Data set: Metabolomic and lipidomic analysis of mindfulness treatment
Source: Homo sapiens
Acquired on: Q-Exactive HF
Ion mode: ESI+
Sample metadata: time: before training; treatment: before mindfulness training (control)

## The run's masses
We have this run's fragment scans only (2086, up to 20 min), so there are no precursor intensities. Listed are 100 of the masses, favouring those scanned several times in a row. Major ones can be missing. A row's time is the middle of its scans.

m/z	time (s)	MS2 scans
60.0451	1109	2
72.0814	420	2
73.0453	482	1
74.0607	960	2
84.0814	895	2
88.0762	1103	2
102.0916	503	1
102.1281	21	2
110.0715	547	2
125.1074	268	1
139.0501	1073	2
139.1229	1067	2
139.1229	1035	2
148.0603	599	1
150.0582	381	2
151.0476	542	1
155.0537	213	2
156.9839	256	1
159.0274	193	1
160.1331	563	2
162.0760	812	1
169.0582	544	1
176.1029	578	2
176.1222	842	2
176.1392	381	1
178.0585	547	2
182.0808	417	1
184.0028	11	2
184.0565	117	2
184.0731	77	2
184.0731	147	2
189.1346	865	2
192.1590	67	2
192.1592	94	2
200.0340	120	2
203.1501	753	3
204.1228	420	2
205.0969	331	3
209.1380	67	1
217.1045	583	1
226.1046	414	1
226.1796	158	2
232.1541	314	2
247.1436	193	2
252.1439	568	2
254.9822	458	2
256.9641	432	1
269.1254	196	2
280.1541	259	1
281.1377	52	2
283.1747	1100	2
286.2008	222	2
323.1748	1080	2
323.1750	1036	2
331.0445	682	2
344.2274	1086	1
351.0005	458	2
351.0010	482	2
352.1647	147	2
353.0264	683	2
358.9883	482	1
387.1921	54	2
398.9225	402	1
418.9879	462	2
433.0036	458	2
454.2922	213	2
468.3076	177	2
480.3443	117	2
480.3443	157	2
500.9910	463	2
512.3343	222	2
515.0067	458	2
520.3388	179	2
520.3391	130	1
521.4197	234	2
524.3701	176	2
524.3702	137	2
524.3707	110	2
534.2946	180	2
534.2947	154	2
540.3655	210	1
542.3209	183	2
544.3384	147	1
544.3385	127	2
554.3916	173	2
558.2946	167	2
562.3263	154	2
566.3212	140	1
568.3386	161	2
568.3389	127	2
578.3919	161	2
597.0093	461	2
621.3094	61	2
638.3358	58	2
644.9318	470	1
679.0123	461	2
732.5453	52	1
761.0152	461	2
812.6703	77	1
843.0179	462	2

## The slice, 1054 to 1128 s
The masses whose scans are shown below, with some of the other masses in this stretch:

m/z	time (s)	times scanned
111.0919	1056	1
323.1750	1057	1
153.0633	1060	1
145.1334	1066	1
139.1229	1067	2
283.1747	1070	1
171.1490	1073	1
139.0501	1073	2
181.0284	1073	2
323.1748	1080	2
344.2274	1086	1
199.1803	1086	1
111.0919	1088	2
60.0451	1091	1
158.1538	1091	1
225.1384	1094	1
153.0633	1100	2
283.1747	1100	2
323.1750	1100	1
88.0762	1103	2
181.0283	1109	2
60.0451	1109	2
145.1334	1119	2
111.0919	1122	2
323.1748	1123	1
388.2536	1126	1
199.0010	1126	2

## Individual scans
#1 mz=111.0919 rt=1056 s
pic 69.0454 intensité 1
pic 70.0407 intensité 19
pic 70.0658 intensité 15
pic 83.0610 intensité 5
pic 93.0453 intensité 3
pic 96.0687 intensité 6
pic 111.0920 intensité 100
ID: Best ion formula, uncertain: C6H11N2+. Confidence 0.80.
Peaks: 69.0454 = C3H5N2+ (loss of C3H6); 70.0658 = C4H8N+ (loss of C2H3N); 83.0610 = C4H7N2+ (loss of C2H4); 111.0920 = C6H11N2+ precursor

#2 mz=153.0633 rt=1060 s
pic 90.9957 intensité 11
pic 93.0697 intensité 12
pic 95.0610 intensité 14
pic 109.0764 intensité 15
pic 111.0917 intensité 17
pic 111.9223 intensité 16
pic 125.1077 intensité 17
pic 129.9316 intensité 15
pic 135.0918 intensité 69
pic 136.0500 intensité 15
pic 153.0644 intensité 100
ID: No confident formula. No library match.

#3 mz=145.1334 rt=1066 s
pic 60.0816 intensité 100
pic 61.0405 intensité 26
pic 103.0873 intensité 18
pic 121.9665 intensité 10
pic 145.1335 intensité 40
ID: [M+H]+ of C7H16N2O; a weak lead is 1,3-Dipropan-2-ylurea, CC(C)NC(=O)NC(C)C or something close to it. Confidence 0.63.
Ranked candidates for C7H16N2O [M+H]+: 0.50 1,3-Dipropan-2-ylurea, CC(C)NC(=O)NC(C)C; 0.50 not listed
Peaks: 60.0816 = C3H10N+ (loss of C4H7NO); 103.0873 = C4H11N2O+ (loss of C3H6); 145.1335 = C7H17N2O+ precursor

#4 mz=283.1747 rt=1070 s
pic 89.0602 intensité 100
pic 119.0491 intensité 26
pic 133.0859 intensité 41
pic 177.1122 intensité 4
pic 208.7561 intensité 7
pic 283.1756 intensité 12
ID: [M+H]+ of C12H26O7, probably Hexaethylene glycol, OCCOCCOCCOCCOCCOCCO. Confidence 0.80.
Ranked candidates for C12H26O7 [M+H]+: 0.80 Hexaethylene glycol, OCCOCCOCCOCCOCCOCCO; 0.20 not listed
Peaks: 89.0602 = C4H9O2+ (piece *CCOCCO); 119.0491 = C8H7O+; 133.0859 = C6H13O3+ (piece *CCOCCOCCO); 177.1122 = C8H17O4+ (piece *CCOCCOCCOCCO); 283.1756 = C12H27O7+ precursor

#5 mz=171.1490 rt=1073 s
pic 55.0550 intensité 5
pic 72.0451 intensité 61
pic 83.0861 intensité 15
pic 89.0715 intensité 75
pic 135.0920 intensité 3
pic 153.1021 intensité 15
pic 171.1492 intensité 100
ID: Ion C9H19N2O+, likely [M+H]+ of C9H18N2O; structure open. Confidence 0.89.
Ranked candidates for C9H18N2O [M+H]+: 0.28 3-Cyclohexyl-1,1-dimethylurea, CN(C)C(=O)NC1CCCCC1; 0.72 not listed
Peaks: 55.0550 = C4H7+; 72.0451 = C3H6NO+ (loss of C6H13N); 83.0861 = C6H11+ (loss of C3H8N2O); 89.0715 = C3H9N2O+ (loss of C6H10); 171.1492 = C9H19N2O+ precursor

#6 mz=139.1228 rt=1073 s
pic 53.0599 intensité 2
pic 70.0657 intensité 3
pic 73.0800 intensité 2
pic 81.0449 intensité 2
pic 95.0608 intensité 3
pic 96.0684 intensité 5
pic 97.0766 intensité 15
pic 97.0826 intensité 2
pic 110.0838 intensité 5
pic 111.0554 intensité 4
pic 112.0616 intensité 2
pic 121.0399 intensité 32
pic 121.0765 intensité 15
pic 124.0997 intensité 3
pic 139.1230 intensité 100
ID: Best ion formula, uncertain: C8H15N2+.

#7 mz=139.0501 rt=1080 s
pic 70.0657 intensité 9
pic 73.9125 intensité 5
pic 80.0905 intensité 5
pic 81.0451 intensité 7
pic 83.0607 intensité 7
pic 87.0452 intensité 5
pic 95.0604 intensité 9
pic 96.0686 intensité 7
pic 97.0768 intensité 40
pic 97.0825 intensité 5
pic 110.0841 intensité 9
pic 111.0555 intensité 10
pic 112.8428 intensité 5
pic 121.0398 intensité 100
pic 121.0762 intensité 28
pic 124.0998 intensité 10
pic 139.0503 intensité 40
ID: Ion C6H7N2O2+, likely [M+H]+ of C6H6N2O2; structure open. Confidence 0.98.
Ranked candidates for C6H6N2O2 [M+H]+: 0.42 2-aminonicotinic acid, Nc1ncccc1C(=O)O; 0.12 Urocanic acid, O=C(O)C=Cc1cnc[nH]1; 0.46 not listed
Peaks: 81.0451 = C4H5N2+ (loss of C2H2O2); 83.0607 = C4H7N2+ (loss of C2O2); 95.0604 = C5H7N2+ (loss of CO2); 111.0555 = C5H7N2O+ (loss of CO); 121.0398 = C6H5N2O+ (loss of H2O); 139.0503 = C6H7N2O2+ precursor

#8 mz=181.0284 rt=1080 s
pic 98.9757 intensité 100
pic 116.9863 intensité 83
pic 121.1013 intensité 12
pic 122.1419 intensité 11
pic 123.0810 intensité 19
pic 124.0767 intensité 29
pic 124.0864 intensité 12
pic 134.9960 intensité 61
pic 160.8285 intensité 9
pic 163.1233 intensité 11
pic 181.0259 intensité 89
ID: Reads as inorganic or metal-containing ion. Confidence 0.80.

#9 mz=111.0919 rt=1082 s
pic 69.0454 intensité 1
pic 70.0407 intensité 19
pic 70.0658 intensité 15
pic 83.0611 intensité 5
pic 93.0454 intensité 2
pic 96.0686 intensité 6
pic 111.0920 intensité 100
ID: Best ion formula, uncertain: C6H11N2+. Confidence 0.80.
Peaks: 69.0454 = C3H5N2+ (loss of C3H6); 70.0658 = C4H8N+ (loss of C2H3N); 83.0611 = C4H7N2+ (loss of C2H4); 111.0920 = C6H11N2+ precursor

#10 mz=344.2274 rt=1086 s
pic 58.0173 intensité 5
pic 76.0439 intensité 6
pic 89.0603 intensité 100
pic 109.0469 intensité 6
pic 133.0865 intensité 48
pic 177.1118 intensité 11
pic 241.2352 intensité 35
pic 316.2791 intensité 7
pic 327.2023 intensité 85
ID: Tentatively heptaethylene glycol, OCCOCCOCCOCCOCCOCCOCCO (C14H30O8, [M+NH4]+). Confidence 0.62.
Ranked candidates for C14H30O8 [M+NH4]+: 0.62 heptaethylene glycol, OCCOCCOCCOCCOCCOCCOCCO; 0.38 not listed
Peaks: 89.0603 = C4H9O2+; 133.0865 = C6H13O3+; 177.1118 = C8H17O4+; 327.2023 = C14H31O8+ (loss of NH3)

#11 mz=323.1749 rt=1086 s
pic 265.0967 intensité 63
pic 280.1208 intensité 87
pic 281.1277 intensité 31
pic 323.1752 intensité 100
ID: [M+H]+ of C20H22N2O2, probably 1,4-Bis(N-isopropylamino)anthraquinone, CC(C)Nc1ccc(NC(C)C)c2c1C(=O)c1ccccc1C2=O.

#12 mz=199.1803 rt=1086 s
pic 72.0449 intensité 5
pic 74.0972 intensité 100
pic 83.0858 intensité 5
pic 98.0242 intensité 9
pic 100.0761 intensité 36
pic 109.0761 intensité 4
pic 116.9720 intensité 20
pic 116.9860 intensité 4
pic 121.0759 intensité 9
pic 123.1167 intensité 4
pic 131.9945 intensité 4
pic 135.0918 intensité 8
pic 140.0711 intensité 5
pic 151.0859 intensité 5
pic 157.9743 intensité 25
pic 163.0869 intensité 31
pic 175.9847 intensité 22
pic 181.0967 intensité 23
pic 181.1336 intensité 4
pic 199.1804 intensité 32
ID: Ion C11H23N2O+, likely [M+H]+ of C11H22N2O; structure open. Confidence 0.90.
Ranked candidates for C11H22N2O [M+H]+: 0.12 3-cyclohexyl-1,1-diethylurea, CCN(CC)C(=O)NC1CCCCC1; 0.05 3-(cyclopentylmethyl)-1,1-diethylurea, CCN(CC)C(=O)NCC1CCCC1; 0.83 not listed
Peaks: 72.0449 = C3H6NO+; 74.0972 = C4H12N+; 83.0858 = C6H11+; 100.0761 = C5H10NO+ (loss of C6H13N); 109.0761 = C6H9N2+; 123.1167 = C9H15+ (loss of C2H8N2O); 199.1804 = C11H23N2O+ precursor

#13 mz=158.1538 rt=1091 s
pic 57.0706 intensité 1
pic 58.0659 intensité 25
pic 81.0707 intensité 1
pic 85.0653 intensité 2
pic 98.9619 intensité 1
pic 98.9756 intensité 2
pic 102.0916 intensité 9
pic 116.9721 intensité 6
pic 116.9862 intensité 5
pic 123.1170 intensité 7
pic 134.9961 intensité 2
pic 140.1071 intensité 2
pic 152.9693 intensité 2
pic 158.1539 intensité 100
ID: [M+H]+ of C9H19NO, probably 2,2,6,6-Tetramethyl-4-piperidinol, CC1(C)CC(O)CC(C)(C)N1. Confidence 0.74.
Ranked candidates for C9H19NO [M+H]+: 0.74 2,2,6,6-Tetramethyl-4-piperidinol, CC1(C)CC(O)CC(C)(C)N1; 0.26 not listed
Peaks: 57.0706 = C4H9+; 58.0659 = C3H8N+; 81.0707 = C6H9+; 85.0653 = C5H9O+ (loss of C4H11N); 102.0916 = C5H12NO+ (loss of C4H8); 123.1170 = C9H15+ (loss of H2O + NH3); 158.1539 = C9H20NO+ precursor

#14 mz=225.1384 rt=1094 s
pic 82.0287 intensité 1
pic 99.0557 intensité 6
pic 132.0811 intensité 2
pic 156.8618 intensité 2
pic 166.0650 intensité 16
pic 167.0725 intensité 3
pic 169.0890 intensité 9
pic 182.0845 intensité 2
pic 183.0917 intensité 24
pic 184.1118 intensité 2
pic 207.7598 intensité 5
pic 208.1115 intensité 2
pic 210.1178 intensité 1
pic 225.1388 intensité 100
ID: Ion C15H17N2+, likely [M+H]+ of C15H16N2; structure open. Confidence 0.87.
Peaks: 132.0811 = C9H10N+ (loss of C6H7N); 166.0650 = C12H8N+ (loss of C3H9N); 169.0890 = C12H11N+•; 183.0917 = C12H11N2+ (loss of C3H6); 184.1118 = C13H14N+ (loss of C2H3N); 225.1388 = C15H17N2+ precursor

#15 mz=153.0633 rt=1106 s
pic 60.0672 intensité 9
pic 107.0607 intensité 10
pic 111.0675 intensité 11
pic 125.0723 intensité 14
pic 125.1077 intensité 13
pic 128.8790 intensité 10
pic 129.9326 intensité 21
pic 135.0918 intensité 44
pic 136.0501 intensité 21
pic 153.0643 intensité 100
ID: No confident formula. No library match.

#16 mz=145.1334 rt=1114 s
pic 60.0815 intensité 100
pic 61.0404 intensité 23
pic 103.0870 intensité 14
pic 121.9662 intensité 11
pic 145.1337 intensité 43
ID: [M+H]+ of C7H16N2O; a weak lead is 1,3-Dipropan-2-ylurea, CC(C)NC(=O)NC(C)C or something close to it. Confidence 0.63.
Ranked candidates for C7H16N2O [M+H]+: 0.50 1,3-Dipropan-2-ylurea, CC(C)NC(=O)NC(C)C; 0.50 not listed
Peaks: 60.0815 = C3H10N+ (loss of C4H7NO); 103.0870 = C4H11N2O+ (loss of C3H6); 145.1337 = C7H17N2O+ precursor

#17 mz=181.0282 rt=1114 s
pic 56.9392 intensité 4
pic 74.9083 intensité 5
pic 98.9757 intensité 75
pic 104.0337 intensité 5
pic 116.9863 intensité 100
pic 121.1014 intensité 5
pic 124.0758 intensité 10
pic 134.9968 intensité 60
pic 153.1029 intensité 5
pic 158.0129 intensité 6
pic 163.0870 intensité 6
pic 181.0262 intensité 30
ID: Reads as inorganic or metal-containing ion. Confidence 0.80.

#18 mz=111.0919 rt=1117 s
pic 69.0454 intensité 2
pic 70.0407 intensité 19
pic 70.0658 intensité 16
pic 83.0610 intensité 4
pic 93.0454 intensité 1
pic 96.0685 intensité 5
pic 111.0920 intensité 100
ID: Best ion formula, uncertain: C6H11N2+. Confidence 0.80.
Peaks: 69.0454 = C3H5N2+ (loss of C3H6); 70.0658 = C4H8N+ (loss of C2H3N); 83.0610 = C4H7N2+ (loss of C2H4); 111.0920 = C6H11N2+ precursor

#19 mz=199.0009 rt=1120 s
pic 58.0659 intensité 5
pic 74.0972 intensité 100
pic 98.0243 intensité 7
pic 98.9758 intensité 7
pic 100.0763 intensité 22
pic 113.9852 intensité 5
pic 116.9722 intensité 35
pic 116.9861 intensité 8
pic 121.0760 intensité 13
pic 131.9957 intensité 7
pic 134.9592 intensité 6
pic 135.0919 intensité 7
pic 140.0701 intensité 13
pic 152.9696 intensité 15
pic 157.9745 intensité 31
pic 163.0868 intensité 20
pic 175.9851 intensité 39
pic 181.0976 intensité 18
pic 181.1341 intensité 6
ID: Reads as inorganic or metal-containing ion. Confidence 0.80.

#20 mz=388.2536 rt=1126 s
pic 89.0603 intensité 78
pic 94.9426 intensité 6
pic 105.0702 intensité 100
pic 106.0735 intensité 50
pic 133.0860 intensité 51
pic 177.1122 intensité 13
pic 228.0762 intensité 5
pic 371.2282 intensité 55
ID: [M+NH4]+ of C16H34O9, probably Octaethylene glycol, OCCOCCOCCOCCOCCOCCOCCOCCO. Confidence 0.79.
Ranked candidates for C16H34O9 [M+NH4]+: 0.79 Octaethylene glycol, OCCOCCOCCOCCOCCOCCOCCOCCO; 0.21 not listed
Peaks: 89.0603 = C4H9O2+ (piece *CCOCCO); 105.0702 = C8H9+; 133.0860 = C6H13O3+ (piece *CCOCCOCCO); 177.1122 = C8H17O4+ (piece *CCOCCOCCOCCO); 371.2282 = C16H35O9+ (loss of NH3)

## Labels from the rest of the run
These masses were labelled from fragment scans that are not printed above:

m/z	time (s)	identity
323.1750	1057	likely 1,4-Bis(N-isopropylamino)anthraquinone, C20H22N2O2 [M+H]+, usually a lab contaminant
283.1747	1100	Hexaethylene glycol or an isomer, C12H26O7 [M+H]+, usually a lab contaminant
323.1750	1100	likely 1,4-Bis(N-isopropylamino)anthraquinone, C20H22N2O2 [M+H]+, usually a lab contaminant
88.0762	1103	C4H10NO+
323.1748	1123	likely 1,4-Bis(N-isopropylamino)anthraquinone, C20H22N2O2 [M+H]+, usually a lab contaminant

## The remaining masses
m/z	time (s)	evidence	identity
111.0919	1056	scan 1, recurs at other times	tentatively C6H11N2+ (perhaps background, or a peak's tail)
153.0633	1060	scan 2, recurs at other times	unassigned (perhaps background, or a peak's tail)
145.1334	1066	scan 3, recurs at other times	tentatively 1,3-Dipropan-2-ylurea or an isomer, C7H16N2O [M+H]+, usually a lab contaminant (perhaps background, or a peak's tail)
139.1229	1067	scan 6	tentatively C8H15N2+
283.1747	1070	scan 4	likely Hexaethylene glycol, C12H26O7 [M+H]+, usually a lab contaminant
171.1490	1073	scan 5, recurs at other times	probably C9H18N2O [M+H]+ (perhaps background, or a peak's tail)
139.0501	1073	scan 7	probably C6H6N2O2 [M+H]+
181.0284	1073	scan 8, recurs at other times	probably an inorganic or metal-containing ion (perhaps background, or a peak's tail)
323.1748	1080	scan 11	likely 1,4-Bis(N-isopropylamino)anthraquinone, C20H22N2O2 [M+H]+, usually a lab contaminant
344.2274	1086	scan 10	tentatively heptaethylene glycol, C14H30O8 [M+NH4]+, usually a lab contaminant
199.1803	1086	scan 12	probably C11H22N2O [M+H]+
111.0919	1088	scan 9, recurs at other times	tentatively C6H11N2+ (perhaps background, or a peak's tail)
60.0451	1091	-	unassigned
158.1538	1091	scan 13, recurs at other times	likely 2,2,6,6-Tetramethyl-4-piperidinol, C9H19NO [M+H]+, usually a lab contaminant (perhaps background, or a peak's tail)
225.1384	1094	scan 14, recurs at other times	probably C15H16N2 [M+H]+ (perhaps background, or a peak's tail)
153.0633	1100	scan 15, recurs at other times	unassigned (perhaps background, or a peak's tail)
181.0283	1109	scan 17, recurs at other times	probably an inorganic or metal-containing ion (perhaps background, or a peak's tail)
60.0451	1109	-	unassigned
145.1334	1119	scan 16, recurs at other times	tentatively 1,3-Dipropan-2-ylurea or an isomer, C7H16N2O [M+H]+, usually a lab contaminant (perhaps background, or a peak's tail)
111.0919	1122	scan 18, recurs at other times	tentatively C6H11N2+ (perhaps background, or a peak's tail)
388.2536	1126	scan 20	likely Octaethylene glycol, C16H34O9 [M+NH4]+, usually a lab contaminant
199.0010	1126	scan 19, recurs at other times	probably an inorganic or metal-containing ion (perhaps background, or a peak's tail)